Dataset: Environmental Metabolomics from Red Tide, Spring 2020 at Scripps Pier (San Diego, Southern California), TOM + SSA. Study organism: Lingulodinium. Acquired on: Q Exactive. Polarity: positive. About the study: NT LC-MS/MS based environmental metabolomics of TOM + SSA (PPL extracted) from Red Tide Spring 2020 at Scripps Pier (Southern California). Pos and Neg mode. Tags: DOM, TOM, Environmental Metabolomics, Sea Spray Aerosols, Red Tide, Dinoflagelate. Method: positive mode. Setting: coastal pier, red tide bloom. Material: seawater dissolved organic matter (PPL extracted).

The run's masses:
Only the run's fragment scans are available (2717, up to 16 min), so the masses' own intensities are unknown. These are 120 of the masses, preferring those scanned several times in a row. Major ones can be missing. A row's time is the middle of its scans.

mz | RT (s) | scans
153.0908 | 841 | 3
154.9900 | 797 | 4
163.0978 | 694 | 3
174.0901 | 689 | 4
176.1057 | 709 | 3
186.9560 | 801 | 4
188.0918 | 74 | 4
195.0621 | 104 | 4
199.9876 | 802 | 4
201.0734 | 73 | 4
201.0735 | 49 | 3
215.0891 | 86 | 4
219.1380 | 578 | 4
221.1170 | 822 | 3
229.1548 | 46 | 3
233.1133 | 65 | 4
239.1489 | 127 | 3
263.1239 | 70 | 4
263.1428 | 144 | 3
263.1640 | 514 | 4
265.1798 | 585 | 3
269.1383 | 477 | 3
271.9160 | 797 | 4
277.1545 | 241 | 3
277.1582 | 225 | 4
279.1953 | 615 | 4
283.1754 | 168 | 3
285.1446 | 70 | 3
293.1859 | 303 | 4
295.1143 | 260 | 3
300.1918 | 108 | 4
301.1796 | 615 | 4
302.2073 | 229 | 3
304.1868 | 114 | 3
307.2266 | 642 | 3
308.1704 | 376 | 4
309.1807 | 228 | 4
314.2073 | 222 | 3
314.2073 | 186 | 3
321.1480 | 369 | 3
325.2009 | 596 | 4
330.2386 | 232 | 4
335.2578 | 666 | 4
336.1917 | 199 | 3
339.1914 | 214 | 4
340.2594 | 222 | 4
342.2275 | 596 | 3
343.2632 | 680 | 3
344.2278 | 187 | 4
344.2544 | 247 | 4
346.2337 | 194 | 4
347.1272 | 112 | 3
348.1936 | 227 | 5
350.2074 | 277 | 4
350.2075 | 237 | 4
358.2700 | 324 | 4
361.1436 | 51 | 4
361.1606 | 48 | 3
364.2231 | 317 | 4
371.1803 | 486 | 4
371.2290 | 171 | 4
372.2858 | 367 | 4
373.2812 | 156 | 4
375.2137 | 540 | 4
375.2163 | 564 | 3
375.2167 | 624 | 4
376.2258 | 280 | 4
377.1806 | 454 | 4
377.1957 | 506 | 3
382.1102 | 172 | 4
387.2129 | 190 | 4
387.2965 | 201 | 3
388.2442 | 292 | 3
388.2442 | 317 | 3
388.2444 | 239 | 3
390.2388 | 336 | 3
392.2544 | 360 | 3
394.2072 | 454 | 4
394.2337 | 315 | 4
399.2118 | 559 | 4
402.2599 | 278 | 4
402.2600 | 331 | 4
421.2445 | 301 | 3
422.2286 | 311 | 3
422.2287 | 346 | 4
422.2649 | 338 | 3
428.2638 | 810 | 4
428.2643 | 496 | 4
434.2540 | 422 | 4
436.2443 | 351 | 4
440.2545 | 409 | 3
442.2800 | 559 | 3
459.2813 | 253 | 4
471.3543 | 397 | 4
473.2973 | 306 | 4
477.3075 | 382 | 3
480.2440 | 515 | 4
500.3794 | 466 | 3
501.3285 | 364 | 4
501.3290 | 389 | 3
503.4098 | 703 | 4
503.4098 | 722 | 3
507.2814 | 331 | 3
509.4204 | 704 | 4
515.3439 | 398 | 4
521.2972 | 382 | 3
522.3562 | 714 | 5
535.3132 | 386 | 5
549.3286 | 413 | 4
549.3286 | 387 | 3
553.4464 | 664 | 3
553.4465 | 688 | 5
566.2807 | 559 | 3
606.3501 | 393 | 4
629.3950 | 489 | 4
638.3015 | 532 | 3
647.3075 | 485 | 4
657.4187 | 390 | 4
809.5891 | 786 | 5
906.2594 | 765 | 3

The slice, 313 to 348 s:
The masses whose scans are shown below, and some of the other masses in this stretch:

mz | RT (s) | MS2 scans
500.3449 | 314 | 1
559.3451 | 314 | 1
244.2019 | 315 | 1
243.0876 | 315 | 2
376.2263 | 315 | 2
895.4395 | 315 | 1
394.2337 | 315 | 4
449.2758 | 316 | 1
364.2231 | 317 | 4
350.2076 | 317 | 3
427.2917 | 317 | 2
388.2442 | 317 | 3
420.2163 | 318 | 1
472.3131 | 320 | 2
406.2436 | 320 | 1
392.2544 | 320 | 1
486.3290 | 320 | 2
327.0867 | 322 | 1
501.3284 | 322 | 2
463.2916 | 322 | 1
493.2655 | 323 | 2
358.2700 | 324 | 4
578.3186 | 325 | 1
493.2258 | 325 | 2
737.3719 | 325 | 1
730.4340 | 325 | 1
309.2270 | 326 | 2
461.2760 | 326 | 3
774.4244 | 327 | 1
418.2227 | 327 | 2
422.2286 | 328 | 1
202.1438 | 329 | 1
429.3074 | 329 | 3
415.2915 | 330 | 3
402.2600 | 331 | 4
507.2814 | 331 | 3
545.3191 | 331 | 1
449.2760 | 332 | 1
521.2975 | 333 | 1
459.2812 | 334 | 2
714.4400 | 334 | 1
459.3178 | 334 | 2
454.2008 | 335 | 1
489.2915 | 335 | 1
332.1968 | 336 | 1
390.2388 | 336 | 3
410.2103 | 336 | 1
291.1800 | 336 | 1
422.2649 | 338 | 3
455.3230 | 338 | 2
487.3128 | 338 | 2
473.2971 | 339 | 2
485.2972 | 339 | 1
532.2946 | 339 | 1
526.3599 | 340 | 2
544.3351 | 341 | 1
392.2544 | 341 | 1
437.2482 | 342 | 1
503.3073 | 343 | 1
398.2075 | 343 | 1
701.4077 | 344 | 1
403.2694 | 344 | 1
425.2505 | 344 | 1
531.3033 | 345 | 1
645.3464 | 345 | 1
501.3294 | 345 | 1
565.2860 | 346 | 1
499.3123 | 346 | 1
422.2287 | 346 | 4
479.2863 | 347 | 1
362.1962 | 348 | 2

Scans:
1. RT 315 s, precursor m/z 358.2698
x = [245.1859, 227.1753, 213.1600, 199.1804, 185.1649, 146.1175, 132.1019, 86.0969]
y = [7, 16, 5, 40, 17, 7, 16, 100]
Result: Ion C18H36N3O4+, likely [M+H]+ of C18H35N3O4; structure open. (p = 0.96).
Possible structures for C18H35N3O4 [M+H]+ (probability): Leu-leu-leu, CC(C)CC(N)C(=O)NC(CC(C)C)C(=O)NC(CC(C)C)C(=O)O, p=0.15 | Ile-Ile-Ile, CCC(C)C(N)C(=O)NC(C(=O)NC(C(=O)O)C(C)CC)C(C)CC, p=0.04 | other, p=0.81
Peak formulas, by exact mass: 245.1859 C12H25N2O3+ | 227.1753 C12H23N2O2+ | 213.1600 C11H21N2O2+ | 199.1804 C11H23N2O+ | 185.1649 C10H21N2O+ | 146.1175 C7H16NO2+ | 132.1019 C6H14NO2+ | 86.0969 C5H12N+

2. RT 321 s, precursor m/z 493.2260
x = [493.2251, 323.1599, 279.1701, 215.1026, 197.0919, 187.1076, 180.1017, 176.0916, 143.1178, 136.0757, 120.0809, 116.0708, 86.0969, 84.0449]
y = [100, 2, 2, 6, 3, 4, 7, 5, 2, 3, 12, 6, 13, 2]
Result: Low-mass fragments fit 143.1178 C7H15N2O+, 136.0757 C8H10NO+, 116.0708 C5H10NO2+, 86.0969 C5H12N+, 84.0449 C4H6NO+. No formula scored well. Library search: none.

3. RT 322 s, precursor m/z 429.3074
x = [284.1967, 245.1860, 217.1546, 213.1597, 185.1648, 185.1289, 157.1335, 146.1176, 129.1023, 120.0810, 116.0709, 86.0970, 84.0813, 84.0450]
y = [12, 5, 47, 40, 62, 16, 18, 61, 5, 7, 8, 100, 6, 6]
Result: Ion C21H41N4O5+, likely [M+H]+ of C21H40N4O5; structure open. (p = 0.85).
Peak formulas, by exact mass: 284.1967 C14H26N3O3+ | 245.1860 C12H25N2O3+ | 217.1546 C10H21N2O3+ | 213.1597 C11H21N2O2+ | 185.1648 C10H21N2O+ | 185.1289 C9H17N2O2+ | 157.1335 C8H17N2O+ | 146.1176 C7H16NO2+ | 129.1023 C6H13N2O+ | 116.0709 C5H10NO2+ | 86.0970 C5H12N+ | 84.0813 C5H10N+ | 84.0450 C4H6NO+

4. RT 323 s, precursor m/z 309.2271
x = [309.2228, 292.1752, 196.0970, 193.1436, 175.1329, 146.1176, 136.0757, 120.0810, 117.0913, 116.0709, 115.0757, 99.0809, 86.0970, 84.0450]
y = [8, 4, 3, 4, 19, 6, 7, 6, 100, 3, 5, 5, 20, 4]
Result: Low-mass fragments fit 146.1176 C7H16NO2+, 136.0757 C8H10NO+, 117.0913 C6H13O2+, 99.0809 C6H11O+, 86.0970 C5H12N+. No formula scored well. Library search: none.

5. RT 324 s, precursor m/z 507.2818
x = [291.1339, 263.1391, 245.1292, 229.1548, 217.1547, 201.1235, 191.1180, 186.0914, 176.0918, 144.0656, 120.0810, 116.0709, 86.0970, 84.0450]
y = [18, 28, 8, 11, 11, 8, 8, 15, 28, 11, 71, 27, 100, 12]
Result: Ion C25H39N4O7+, likely [M+H]+ of C25H38N4O7; structure open. A better scan would help confirm this. (p = 0.78).
Peak formulas, by exact mass: 291.1339 C15H19N2O4+ | 263.1391 C14H19N2O3+ | 245.1292 C14H17N2O2+ | 229.1548 C11H21N2O3+ | 217.1547 C10H21N2O3+ | 201.1235 C9H17N2O3+ | 191.1180 C11H15N2O+ | 186.0914 C12H12NO+ | 176.0918 C7H14NO4+ | 144.0656 C6H10NO3+ | 116.0709 C5H10NO2+ | 86.0970 C5H12N+ | 84.0450 C4H6NO+

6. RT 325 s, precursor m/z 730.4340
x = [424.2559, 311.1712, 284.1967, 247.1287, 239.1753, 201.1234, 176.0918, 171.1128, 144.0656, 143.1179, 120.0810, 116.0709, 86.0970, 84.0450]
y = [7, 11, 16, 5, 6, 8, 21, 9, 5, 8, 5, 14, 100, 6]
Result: Low-mass fragments fit 171.1128 C8H15N2O2+, 143.1179 C7H15N2O+, 116.0709 C5H10NO2+, 86.0970 C5H12N+, 84.0450 C4H6NO+. Ranked ion formulas (unconfirmed): C33H60N7O11+ 0.16. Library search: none.

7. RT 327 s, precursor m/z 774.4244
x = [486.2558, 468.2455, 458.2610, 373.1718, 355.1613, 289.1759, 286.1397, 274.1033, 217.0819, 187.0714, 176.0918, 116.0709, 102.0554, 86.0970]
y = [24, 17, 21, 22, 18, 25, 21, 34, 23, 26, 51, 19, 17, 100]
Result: Low-mass fragments fit 116.0709 C5H10NO2+, 102.0554 C4H8NO2+, 86.0970 C5H12N+. No formula scored well. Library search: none.

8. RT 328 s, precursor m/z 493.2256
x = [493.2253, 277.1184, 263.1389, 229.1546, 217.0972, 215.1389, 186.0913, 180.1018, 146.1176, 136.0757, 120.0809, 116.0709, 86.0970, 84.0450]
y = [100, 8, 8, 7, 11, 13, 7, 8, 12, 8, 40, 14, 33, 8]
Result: Low-mass fragments fit 146.1176 C7H16NO2+, 136.0757 C8H10NO+, 116.0709 C5H10NO2+, 86.0970 C5H12N+, 84.0450 C4H6NO+. No formula scored well. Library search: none.

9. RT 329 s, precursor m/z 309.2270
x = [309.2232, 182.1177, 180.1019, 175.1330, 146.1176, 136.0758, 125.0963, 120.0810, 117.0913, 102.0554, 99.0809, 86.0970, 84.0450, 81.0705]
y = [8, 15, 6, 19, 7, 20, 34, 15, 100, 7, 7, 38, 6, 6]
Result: Low-mass fragments fit 146.1176 C7H16NO2+, 136.0758 C8H10NO+, 117.0913 C6H13O2+, 102.0554 C4H8NO2+, 99.0809 C6H11O+, 86.0970 C5H12N+, 84.0450 C4H6NO+. No formula scored well. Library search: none.

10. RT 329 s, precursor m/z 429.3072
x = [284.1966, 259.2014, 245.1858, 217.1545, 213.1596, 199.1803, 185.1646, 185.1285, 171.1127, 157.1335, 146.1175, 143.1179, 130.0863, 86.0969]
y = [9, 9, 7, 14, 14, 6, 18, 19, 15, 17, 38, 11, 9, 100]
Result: Ion C21H41N4O5+, likely [M+H]+ of C21H40N4O5; structure open. (p = 0.87).
Peak formulas, by exact mass: 284.1966 C14H26N3O3+ | 259.2014 C13H27N2O3+ | 245.1858 C12H25N2O3+ | 217.1545 C10H21N2O3+ | 213.1596 C11H21N2O2+ | 199.1803 C11H23N2O+ | 185.1646 C10H21N2O+ | 185.1285 C9H17N2O2+ | 171.1127 C8H15N2O2+ | 157.1335 C8H17N2O+ | 146.1175 C7H16NO2+ | 143.1179 C7H15N2O+ | 130.0863 C6H12NO2+ | 86.0969 C5H12N+

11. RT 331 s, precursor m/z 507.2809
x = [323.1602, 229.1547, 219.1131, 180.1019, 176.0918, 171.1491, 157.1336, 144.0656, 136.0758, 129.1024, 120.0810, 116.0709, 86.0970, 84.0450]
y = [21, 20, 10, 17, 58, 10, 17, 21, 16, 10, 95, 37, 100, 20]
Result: Ion C25H39N4O7+, likely [M+H]+ of C25H38N4O7; structure open. (p = 0.91). Class: Polypeptides. A better scan would help confirm this.
Peak formulas, by exact mass: 323.1602 C16H23N2O5+ | 229.1547 C11H21N2O3+ | 219.1131 C12H15N2O2+ | 180.1019 C10H14NO2+ | 176.0918 C7H14NO4+ | 171.1491 C9H19N2O+ | 157.1336 C8H17N2O+ | 144.0656 C6H10NO3+ | 136.0758 C8H10NO+ | 129.1024 C6H13N2O+ | 116.0709 C5H10NO2+ | 86.0970 C5H12N+ | 84.0450 C4H6NO+

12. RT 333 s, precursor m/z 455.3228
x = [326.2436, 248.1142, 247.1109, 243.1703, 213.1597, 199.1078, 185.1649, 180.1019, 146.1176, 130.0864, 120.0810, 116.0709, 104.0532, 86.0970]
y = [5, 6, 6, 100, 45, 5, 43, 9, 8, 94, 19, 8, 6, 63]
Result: Ion C23H43N4O5+, likely [M+H]+ of C23H42N4O5; structure open. (p = 0.85).
Peak formulas, by exact mass: 326.2436 C17H32N3O3+ | 243.1703 C12H23N2O3+ | 213.1597 C11H21N2O2+ | 199.1078 C9H15N2O3+ | 185.1649 C10H21N2O+ | 180.1019 C10H14NO2+ | 146.1176 C7H16NO2+ | 130.0864 C6H12NO2+ | 116.0709 C5H10NO2+ | 86.0970 C5H12N+

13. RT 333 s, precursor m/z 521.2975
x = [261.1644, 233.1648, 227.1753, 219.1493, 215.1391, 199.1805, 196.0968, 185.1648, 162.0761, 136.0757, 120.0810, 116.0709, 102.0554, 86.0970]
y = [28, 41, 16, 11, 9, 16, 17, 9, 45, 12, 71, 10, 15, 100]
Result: Ion C26H41N4O7+, likely [M+H]+ of C26H40N4O7; structure open. A better scan would help confirm this. (p = 0.85).
Peak formulas, by exact mass: 261.1644 C20H21+ | 233.1648 C14H21N2O+ | 227.1753 C12H23N2O2+ | 219.1493 C13H19N2O+ | 215.1391 C10H19N2O3+ | 199.1805 C11H23N2O+ | 196.0968 C10H14NO3+ | 185.1648 C10H21N2O+ | 162.0761 C6H12NO4+ | 136.0757 C8H10NO+ | 116.0709 C5H10NO2+ | 102.0554 C4H8NO2+ | 86.0970 C5H12N+

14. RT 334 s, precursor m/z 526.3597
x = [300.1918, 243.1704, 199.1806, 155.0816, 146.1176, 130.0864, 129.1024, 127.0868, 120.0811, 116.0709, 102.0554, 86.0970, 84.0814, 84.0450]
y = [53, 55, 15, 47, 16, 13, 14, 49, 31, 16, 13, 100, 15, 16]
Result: Ion C26H48N5O6+, likely [M+H]+ of C26H47N5O6; structure open. A better scan would help confirm this. (p = 0.89).
Peak formulas, by exact mass: 300.1918 C14H26N3O4+ | 243.1704 C12H23N2O3+ | 199.1806 C11H23N2O+ | 155.0816 C7H11N2O2+ | 146.1176 C7H16NO2+ | 130.0864 C6H12NO2+ | 129.1024 C6H13N2O+ | 127.0868 C6H11N2O+ | 116.0709 C5H10NO2+ | 102.0554 C4H8NO2+ | 86.0970 C5H12N+ | 84.0814 C5H10N+ | 84.0450 C4H6NO+

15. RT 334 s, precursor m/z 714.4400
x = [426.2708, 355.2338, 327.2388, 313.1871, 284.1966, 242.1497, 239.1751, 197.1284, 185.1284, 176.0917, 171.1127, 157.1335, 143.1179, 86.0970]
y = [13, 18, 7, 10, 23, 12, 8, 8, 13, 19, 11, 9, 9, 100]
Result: Low-mass fragments fit 171.1127 C8H15N2O2+, 157.1335 C8H17N2O+, 143.1179 C7H15N2O+, 86.0970 C5H12N+. No formula scored well. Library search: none.

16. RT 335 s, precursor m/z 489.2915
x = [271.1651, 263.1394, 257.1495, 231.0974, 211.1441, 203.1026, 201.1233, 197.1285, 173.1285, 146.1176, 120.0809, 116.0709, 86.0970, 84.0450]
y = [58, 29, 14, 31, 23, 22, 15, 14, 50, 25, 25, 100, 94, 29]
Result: Low-mass fragments fit 173.1285 C8H17N2O2+, 146.1176 C7H16NO2+, 116.0709 C5H10NO2+, 86.0970 C5H12N+, 84.0450 C4H6NO+. Ranked ion formulas (unconfirmed): C22H41N4O8+ 0.30. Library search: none.

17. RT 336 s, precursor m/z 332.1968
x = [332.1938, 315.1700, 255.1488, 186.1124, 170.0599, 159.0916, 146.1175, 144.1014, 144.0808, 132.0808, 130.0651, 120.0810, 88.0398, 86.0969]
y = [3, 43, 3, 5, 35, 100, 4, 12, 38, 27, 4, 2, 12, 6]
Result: Likely COC(=O)C(CC(C)C)NC(=O)C(N)Cc1c[nH]c2ccccc12 or a close isomer (C18H25N3O3, [M+H]+). (p = 0.74). Class: Carboxylic acids and derivatives.
Peak formulas, by exact mass: 332.1938 C18H26N3O3+ (precursor) | 315.1700 C18H23N2O3+ (loss of NH3) | 186.1124 C9H16NO3+ | 170.0599 C11H8NO+ | 159.0916 C10H11N2+ | 146.1175 C7H16NO2+ | 144.1014 C7H14NO2+ | 144.0808 C10H10N+ | 132.0808 C9H10N+ | 130.0651 C9H8N+ | 88.0398 C3H6NO2+ | 86.0969 C5H12N+

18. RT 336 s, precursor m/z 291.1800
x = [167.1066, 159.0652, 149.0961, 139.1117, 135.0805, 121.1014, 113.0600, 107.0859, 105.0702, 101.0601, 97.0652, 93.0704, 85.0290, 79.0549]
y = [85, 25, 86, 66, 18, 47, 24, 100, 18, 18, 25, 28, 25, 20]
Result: Ion C14H27O6+, likely [M+H]+ of C14H26O6; structure open. (p = 0.88).
Peak formulas, by exact mass: 159.0652 C7H11O4+ | 149.0961 C10H13O+ | 139.1117 C9H15O+ | 135.0805 C9H11O+ | 121.1014 C9H13+ | 113.0600 C6H9O2+ | 107.0859 C8H11+ | 105.0702 C8H9+ | 101.0601 C5H9O2+ | 97.0652 C6H9O+ | 93.0704 C7H9+ | 85.0290 C4H5O2+ | 79.0549 C6H7+

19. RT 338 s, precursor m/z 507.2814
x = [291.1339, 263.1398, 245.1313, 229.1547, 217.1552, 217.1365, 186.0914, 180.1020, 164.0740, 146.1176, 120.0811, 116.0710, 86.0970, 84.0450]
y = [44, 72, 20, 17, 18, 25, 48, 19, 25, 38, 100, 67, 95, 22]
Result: Ion C25H39N4O7+, likely [M+H]+ of C25H38N4O7; structure open. A better scan would help confirm this. (p = 0.91).
Peak formulas, by exact mass: 291.1339 C15H19N2O4+ | 263.1398 C14H19N2O3+ | 229.1547 C11H21N2O3+ | 217.1552 C10H21N2O3+ | 186.0914 C12H12NO+ | 180.1020 C10H14NO2+ | 146.1176 C7H16NO2+ | 116.0710 C5H10NO2+ | 86.0970 C5H12N+ | 84.0450 C4H6NO+

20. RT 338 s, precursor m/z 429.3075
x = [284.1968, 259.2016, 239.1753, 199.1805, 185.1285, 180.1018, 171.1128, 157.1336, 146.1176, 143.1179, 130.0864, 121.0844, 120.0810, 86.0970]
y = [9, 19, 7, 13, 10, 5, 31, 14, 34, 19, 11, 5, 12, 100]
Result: Ion C21H41N4O5+, likely [M+H]+ of C21H40N4O5; structure open. (p = 0.85).
Peak formulas, by exact mass: 284.1968 C14H26N3O3+ | 259.2016 C13H27N2O3+ | 239.1753 C13H23N2O2+ | 199.1805 C11H23N2O+ | 185.1285 C9H17N2O2+ | 180.1018 C10H14NO2+ | 171.1128 C8H15N2O2+ | 157.1336 C8H17N2O+ | 146.1176 C7H16NO2+ | 143.1179 C7H15N2O+ | 130.0864 C6H12NO2+ | 86.0970 C5H12N+

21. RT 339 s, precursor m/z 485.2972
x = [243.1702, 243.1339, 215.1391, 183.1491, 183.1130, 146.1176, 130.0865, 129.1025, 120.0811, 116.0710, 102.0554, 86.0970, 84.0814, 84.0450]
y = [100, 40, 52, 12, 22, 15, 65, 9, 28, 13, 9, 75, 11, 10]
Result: Ion C23H41N4O7+, likely [M+H]+ of C23H40N4O7; structure open. (p = 0.82).
Peak formulas, by exact mass: 243.1702 C12H23N2O3+ | 243.1339 C11H19N2O4+ | 215.1391 C10H19N2O3+ | 183.1491 C10H19N2O+ | 183.1130 C9H15N2O2+ | 146.1176 C7H16NO2+ | 130.0865 C6H12NO2+ | 129.1025 C6H13N2O+ | 116.0710 C5H10NO2+ | 102.0554 C4H8NO2+ | 86.0970 C5H12N+ | 84.0814 C5H10N+ | 84.0450 C4H6NO+

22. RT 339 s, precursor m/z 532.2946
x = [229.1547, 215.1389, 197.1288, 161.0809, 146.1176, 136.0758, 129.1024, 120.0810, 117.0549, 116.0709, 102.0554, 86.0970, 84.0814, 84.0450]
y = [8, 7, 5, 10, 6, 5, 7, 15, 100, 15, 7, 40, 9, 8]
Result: Low-mass fragments fit 161.0809 C7H13O4+, 146.1176 C7H16NO2+, 129.1024 C6H13N2O+, 117.0549 C5H9O3+, 116.0709 C5H10NO2+, 102.0554 C4H8NO2+, 86.0970 C5H12N+, 84.0814 C5H10N+. No formula scored well. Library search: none.

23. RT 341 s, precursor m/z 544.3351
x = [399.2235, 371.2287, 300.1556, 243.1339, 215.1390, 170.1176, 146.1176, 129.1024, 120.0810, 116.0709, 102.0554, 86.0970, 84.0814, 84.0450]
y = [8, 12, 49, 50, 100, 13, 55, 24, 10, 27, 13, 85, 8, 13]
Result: Tentative composition C25H46N5O8+. (p = 0.59).
Peak formulas, by exact mass: 399.2235 C18H31N4O6+ | 371.2287 C17H31N4O5+ | 300.1556 C13H22N3O5+ | 243.1339 C11H19N2O4+ | 215.1390 C10H19N2O3+ | 170.1176 C9H16NO2+ | 146.1176 C7H16NO2+ | 129.1024 C6H13N2O+ | 116.0709 C5H10NO2+ | 102.0554 C4H8NO2+ | 86.0970 C5H12N+ | 84.0814 C5H10N+ | 84.0450 C4H6NO+

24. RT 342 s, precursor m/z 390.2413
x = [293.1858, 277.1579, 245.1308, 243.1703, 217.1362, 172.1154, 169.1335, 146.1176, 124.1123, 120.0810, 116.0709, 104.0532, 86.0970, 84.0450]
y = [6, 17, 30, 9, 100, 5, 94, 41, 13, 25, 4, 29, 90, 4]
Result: Ion C18H36N3O4S+, likely [M+H]+ of C18H35N3O4S; structure open. A better scan would help confirm this. (p = 0.81).
Peak formulas, by exact mass: 293.1858 C16H25N2O3+ | 277.1579 C12H25N2O3S+ | 243.1703 C12H23N2O3+ | 217.1362 C10H21N2OS+ | 172.1154 C9H18NS+ | 169.1335 C9H17N2O+ | 146.1176 C7H16NO2+ | 124.1123 C8H14N+ | 116.0709 C5H10NO2+ | 104.0532 C4H10NS+ | 86.0970 C5H12N+ | 84.0450 C4H6NO+

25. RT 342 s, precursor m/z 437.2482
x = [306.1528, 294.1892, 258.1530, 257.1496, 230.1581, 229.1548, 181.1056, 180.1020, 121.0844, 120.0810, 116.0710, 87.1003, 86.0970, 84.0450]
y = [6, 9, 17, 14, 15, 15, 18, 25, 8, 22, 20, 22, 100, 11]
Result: Ion C22H34N3O6+, likely [M+H]+ of C22H33N3O6; structure open. What was isolated is the M+1 isotope of that ion. (p = 0.82)

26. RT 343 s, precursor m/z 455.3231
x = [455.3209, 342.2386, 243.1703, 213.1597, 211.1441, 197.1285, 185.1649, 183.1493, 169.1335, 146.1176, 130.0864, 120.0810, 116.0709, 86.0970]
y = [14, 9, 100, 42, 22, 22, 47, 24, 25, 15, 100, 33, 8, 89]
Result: Ion C23H43N4O5+, likely [M+H]+ of C23H42N4O5; structure open. (p = 0.84).
Peak formulas, by exact mass: 455.3209 C23H43N4O5+ (precursor) | 342.2386 C17H32N3O4+ | 243.1703 C12H23N2O3+ | 213.1597 C11H21N2O2+ | 211.1441 C11H19N2O2+ | 197.1285 C10H17N2O2+ | 185.1649 C10H21N2O+ | 183.1493 C10H19N2O+ | 169.1335 C9H17N2O+ | 146.1176 C7H16NO2+ | 130.0864 C6H12NO2+ | 116.0709 C5H10NO2+ | 86.0970 C5H12N+

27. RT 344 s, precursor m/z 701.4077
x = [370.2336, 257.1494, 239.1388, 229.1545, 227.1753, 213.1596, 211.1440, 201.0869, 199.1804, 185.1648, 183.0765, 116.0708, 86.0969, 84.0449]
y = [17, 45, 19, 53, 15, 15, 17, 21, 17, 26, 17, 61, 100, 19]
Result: Low-mass fragments fit 116.0708 C5H10NO2+, 86.0969 C5H12N+, 84.0449 C4H6NO+. Ranked ion formulas (unconfirmed): C41H54FN4O5+ 0.35. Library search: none.

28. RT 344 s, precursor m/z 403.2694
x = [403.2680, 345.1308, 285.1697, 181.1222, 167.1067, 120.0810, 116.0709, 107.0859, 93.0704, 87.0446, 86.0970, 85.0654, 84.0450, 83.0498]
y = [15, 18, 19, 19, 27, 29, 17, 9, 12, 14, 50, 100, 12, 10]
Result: Low-mass fragments fit 116.0709 C5H10NO2+, 107.0859 C8H11+, 93.0704 C7H9+, 87.0446 C4H7O2+, 86.0970 C5H12N+, 85.0654 C5H9O+, 84.0450 C4H6NO+, 83.0498 C5H7O+. Ranked ion formulas (unconfirmed): C22H35N4O3+ 0.08. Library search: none.

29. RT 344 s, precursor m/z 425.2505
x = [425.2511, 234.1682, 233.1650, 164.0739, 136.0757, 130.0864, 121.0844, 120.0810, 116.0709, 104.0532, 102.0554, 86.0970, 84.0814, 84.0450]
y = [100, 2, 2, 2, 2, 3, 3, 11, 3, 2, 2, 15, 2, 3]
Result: Low-mass fragments fit 136.0757 C8H10NO+, 130.0864 C6H12NO2+, 116.0709 C5H10NO2+, 102.0554 C4H8NO2+, 86.0970 C5H12N+, 84.0814 C5H10N+, 84.0450 C4H6NO+. No formula scored well. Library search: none.

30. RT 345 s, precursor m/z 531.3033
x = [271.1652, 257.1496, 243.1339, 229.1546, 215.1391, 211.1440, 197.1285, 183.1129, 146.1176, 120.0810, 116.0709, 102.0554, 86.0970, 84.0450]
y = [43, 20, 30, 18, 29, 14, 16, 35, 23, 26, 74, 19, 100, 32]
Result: Tentative composition C24H43N4O9+. A better scan would help confirm this. (p = 0.59).
Peak formulas, by exact mass: 271.1652 C13H23N2O4+ | 257.1496 C12H21N2O4+ | 243.1339 C11H19N2O4+ | 229.1546 C11H21N2O3+ | 215.1391 C10H19N2O3+ | 211.1440 C11H19N2O2+ | 197.1285 C10H17N2O2+ | 183.1129 C9H15N2O2+ | 146.1176 C7H16NO2+ | 116.0709 C5H10NO2+ | 102.0554 C4H8NO2+ | 86.0970 C5H12N+ | 84.0450 C4H6NO+

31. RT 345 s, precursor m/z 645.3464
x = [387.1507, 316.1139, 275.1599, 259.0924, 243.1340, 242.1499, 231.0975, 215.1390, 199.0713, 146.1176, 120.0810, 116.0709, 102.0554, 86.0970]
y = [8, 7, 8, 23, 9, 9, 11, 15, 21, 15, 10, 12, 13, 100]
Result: Low-mass fragments fit 146.1176 C7H16NO2+, 116.0709 C5H10NO2+, 102.0554 C4H8NO2+, 86.0970 C5H12N+. No formula scored well. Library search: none.

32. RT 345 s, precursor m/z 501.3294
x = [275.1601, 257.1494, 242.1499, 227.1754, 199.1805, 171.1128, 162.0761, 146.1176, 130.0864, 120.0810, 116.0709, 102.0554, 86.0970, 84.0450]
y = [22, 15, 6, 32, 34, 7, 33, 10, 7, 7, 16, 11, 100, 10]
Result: Tentative composition C24H45N4O7+. A better scan would help confirm this. (p = 0.73).
Peak formulas, by exact mass: 275.1601 C12H23N2O5+ | 257.1494 C12H21N2O4+ | 242.1499 C11H20N3O3+ | 227.1754 C12H23N2O2+ | 199.1805 C11H23N2O+ | 171.1128 C8H15N2O2+ | 162.0761 C6H12NO4+ | 146.1176 C7H16NO2+ | 130.0864 C6H12NO2+ | 116.0709 C5H10NO2+ | 102.0554 C4H8NO2+ | 86.0970 C5H12N+ | 84.0450 C4H6NO+

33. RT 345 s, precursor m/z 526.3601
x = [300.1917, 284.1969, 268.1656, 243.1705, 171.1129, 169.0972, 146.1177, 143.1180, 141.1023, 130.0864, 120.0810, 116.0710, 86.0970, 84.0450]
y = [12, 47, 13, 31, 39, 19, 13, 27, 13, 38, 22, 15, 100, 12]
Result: Ion C26H48N5O6+, likely [M+H]+ of C26H47N5O6; structure open. A better scan would help confirm this. (p = 0.86).
Peak formulas, by exact mass: 300.1917 C14H26N3O4+ | 284.1969 C14H26N3O3+ | 268.1656 C13H22N3O3+ | 243.1705 C12H23N2O3+ | 171.1129 C8H15N2O2+ | 169.0972 C8H13N2O2+ | 146.1177 C7H16NO2+ | 143.1180 C7H15N2O+ | 141.1023 C7H13N2O+ | 130.0864 C6H12NO2+ | 116.0710 C5H10NO2+ | 86.0970 C5H12N+ | 84.0450 C4H6NO+

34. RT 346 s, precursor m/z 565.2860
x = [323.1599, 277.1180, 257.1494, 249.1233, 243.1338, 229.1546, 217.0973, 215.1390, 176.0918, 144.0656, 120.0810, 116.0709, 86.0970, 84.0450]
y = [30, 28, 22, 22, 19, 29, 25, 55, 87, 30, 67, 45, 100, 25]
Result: Ion C27H41N4O9+, likely [M+H]+ of C27H40N4O9; structure open. (p = 0.78).
Peak formulas, by exact mass: 323.1599 C16H23N2O5+ | 277.1180 C14H17N2O4+ | 257.1494 C12H21N2O4+ | 249.1233 C13H17N2O3+ | 243.1338 C11H19N2O4+ | 229.1546 C11H21N2O3+ | 217.0973 C12H13N2O2+ | 215.1390 C10H19N2O3+ | 176.0918 C7H14NO4+ | 144.0656 C6H10NO3+ | 116.0709 C5H10NO2+ | 86.0970 C5H12N+ | 84.0450 C4H6NO+

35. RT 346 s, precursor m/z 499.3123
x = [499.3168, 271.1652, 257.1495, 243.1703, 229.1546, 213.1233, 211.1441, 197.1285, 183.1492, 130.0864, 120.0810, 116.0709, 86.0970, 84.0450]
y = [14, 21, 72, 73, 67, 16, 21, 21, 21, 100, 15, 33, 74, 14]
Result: Tentative composition C24H43N4O7+. (p = 0.65).
Peak formulas, by exact mass: 499.3168 C24H43N4O7+ (precursor) | 271.1652 C13H23N2O4+ | 257.1495 C12H21N2O4+ | 243.1703 C12H23N2O3+ | 229.1546 C11H21N2O3+ | 213.1233 C10H17N2O3+ | 211.1441 C11H19N2O2+ | 197.1285 C10H17N2O2+ | 183.1492 C10H19N2O+ | 130.0864 C6H12NO2+ | 116.0709 C5H10NO2+ | 86.0970 C5H12N+ | 84.0450 C4H6NO+

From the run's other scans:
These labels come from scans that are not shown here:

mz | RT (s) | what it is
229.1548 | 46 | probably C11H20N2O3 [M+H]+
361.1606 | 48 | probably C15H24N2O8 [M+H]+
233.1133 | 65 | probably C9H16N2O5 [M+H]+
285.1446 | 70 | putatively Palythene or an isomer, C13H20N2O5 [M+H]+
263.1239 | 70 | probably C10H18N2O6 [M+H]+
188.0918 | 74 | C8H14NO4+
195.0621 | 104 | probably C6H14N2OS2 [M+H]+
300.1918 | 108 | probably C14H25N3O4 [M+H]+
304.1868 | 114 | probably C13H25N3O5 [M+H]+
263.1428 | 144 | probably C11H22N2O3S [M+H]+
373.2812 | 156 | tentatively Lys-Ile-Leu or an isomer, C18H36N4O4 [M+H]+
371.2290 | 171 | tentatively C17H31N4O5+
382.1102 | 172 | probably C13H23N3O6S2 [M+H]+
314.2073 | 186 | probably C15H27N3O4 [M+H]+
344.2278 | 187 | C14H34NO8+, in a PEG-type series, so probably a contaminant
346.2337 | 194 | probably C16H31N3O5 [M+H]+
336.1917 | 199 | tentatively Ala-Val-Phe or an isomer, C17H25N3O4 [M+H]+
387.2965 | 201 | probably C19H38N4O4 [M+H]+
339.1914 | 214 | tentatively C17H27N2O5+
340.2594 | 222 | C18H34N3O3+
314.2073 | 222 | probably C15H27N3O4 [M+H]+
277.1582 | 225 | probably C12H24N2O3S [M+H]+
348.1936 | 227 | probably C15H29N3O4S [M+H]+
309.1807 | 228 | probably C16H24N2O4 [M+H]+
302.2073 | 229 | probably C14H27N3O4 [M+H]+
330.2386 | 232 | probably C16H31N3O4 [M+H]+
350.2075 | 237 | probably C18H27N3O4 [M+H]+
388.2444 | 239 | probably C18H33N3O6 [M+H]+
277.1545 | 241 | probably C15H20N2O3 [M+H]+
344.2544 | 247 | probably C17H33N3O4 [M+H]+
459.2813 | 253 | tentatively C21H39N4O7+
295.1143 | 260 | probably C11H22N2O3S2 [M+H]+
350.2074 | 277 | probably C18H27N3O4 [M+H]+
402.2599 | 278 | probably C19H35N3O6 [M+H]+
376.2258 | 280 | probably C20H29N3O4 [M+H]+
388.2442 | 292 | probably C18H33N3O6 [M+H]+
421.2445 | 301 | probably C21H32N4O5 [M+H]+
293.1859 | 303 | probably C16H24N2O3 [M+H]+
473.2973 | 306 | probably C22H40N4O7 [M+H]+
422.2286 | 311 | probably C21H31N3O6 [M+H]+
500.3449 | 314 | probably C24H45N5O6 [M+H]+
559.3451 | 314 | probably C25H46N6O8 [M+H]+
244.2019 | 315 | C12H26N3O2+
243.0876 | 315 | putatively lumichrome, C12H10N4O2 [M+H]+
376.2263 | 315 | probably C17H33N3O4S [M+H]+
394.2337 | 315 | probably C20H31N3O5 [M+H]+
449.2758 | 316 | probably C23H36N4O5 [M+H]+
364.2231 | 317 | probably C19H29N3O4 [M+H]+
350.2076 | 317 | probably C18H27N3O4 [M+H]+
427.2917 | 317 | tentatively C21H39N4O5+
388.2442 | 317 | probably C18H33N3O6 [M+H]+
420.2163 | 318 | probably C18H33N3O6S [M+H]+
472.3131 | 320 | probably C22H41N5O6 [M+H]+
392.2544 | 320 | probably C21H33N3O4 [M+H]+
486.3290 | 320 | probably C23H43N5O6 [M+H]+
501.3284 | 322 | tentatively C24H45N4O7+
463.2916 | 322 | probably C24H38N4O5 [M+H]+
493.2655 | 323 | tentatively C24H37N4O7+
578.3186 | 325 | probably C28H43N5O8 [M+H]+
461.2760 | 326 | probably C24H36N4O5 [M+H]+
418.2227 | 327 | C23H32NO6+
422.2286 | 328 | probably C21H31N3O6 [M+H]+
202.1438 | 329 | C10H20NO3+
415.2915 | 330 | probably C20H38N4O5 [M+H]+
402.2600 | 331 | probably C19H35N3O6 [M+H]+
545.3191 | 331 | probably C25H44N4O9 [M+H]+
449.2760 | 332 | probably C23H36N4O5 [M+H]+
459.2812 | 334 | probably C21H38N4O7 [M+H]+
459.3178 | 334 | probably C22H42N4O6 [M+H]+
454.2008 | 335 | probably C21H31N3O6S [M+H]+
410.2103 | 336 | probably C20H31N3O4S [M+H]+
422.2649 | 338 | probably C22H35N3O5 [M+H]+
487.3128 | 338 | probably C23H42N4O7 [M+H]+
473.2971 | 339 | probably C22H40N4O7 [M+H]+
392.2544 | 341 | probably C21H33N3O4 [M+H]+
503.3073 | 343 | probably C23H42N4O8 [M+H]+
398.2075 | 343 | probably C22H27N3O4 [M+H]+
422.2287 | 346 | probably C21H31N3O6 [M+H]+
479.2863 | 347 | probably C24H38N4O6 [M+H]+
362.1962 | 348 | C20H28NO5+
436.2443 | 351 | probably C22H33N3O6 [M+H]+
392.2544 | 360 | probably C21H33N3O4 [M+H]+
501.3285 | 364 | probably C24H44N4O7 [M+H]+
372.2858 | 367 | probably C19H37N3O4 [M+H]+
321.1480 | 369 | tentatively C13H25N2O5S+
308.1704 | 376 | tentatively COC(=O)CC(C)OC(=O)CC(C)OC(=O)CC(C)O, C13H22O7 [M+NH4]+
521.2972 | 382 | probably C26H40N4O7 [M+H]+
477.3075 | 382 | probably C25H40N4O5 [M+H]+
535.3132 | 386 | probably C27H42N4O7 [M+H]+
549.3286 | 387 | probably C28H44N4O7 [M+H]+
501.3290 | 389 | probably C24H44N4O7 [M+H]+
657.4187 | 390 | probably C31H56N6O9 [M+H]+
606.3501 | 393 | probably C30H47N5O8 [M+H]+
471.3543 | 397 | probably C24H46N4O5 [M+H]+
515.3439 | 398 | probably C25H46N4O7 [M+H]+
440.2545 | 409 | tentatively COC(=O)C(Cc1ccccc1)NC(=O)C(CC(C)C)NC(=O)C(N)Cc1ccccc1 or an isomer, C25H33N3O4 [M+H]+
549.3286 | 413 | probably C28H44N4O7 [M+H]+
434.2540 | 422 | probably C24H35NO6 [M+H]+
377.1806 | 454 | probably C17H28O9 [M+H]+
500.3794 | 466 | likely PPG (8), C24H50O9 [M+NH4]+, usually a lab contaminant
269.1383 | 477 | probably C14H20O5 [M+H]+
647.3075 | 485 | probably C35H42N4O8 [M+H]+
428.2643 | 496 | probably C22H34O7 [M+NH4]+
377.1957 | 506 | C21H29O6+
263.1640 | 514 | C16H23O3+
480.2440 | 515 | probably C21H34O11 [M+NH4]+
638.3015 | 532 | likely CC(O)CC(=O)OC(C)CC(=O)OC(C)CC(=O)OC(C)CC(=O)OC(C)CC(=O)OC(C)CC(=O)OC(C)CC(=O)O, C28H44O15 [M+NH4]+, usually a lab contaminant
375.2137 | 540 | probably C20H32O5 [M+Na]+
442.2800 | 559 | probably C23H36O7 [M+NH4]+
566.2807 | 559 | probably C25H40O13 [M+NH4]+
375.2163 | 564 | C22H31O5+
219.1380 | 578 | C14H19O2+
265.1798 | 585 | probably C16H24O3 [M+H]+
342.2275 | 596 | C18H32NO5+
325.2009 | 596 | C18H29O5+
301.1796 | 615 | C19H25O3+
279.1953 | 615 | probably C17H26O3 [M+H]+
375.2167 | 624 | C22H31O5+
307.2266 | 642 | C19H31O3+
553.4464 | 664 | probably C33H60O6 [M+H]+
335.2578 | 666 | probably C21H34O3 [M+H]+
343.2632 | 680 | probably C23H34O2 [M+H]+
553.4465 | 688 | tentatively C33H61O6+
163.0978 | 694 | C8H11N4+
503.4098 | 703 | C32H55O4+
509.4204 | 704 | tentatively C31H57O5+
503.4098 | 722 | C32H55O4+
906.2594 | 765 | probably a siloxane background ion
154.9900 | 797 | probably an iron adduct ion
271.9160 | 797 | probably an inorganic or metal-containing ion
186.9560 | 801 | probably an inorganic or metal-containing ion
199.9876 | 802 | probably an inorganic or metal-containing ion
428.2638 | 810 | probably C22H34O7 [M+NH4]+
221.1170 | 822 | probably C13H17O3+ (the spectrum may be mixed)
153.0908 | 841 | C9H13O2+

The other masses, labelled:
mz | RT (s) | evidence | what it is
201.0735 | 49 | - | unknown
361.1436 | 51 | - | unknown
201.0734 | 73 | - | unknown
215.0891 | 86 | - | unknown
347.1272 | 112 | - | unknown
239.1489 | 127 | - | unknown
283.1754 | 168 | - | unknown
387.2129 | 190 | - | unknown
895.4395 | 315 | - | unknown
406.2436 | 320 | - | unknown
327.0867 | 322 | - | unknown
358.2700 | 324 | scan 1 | probably C18H35N3O4 [M+H]+
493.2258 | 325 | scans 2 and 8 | unknown
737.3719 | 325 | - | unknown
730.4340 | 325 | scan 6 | unknown
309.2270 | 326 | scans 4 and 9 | unknown
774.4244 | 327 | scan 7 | unknown
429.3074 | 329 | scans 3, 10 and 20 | probably C21H40N4O5 [M+H]+
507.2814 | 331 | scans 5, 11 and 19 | probably C25H38N4O7 [M+H]+
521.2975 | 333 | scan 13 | probably C26H40N4O7 [M+H]+
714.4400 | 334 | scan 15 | unknown
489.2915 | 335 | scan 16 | unknown
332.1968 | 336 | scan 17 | likely COC(=O)C(CC(C)C)NC(=O)C(N)Cc1c[nH]c2ccccc12 or an isomer, C18H25N3O3 [M+H]+
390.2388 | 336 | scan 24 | probably C18H35N3O4S [M+H]+
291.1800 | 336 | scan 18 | probably C14H26O6 [M+H]+
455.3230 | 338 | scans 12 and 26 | probably C23H42N4O5 [M+H]+
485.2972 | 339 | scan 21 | probably C23H40N4O7 [M+H]+
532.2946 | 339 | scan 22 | unknown
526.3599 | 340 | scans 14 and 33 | probably C26H47N5O6 [M+H]+
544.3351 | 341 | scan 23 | tentatively C25H46N5O8+
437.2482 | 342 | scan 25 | perhaps an isotope peak of C22H34N3O6+
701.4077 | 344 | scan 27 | unknown
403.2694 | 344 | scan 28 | unknown
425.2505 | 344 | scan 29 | unknown
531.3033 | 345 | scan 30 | tentatively C24H43N4O9+
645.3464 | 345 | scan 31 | unknown
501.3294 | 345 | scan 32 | tentatively C24H45N4O7+
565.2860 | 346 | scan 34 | probably C27H40N4O9 [M+H]+
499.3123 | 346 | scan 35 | tentatively C24H43N4O7+
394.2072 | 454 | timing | probably [M+NH4]+ of the molecule that gives 377.1806 (C17H28O9)
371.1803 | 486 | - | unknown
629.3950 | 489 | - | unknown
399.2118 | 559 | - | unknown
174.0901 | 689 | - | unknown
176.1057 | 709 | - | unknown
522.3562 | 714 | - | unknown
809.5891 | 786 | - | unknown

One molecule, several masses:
- At 454 s, 2 masses probably come from one molecule, C17H28O9: 377.1806 [M+H]+ and 394.2072 [M+NH4]+.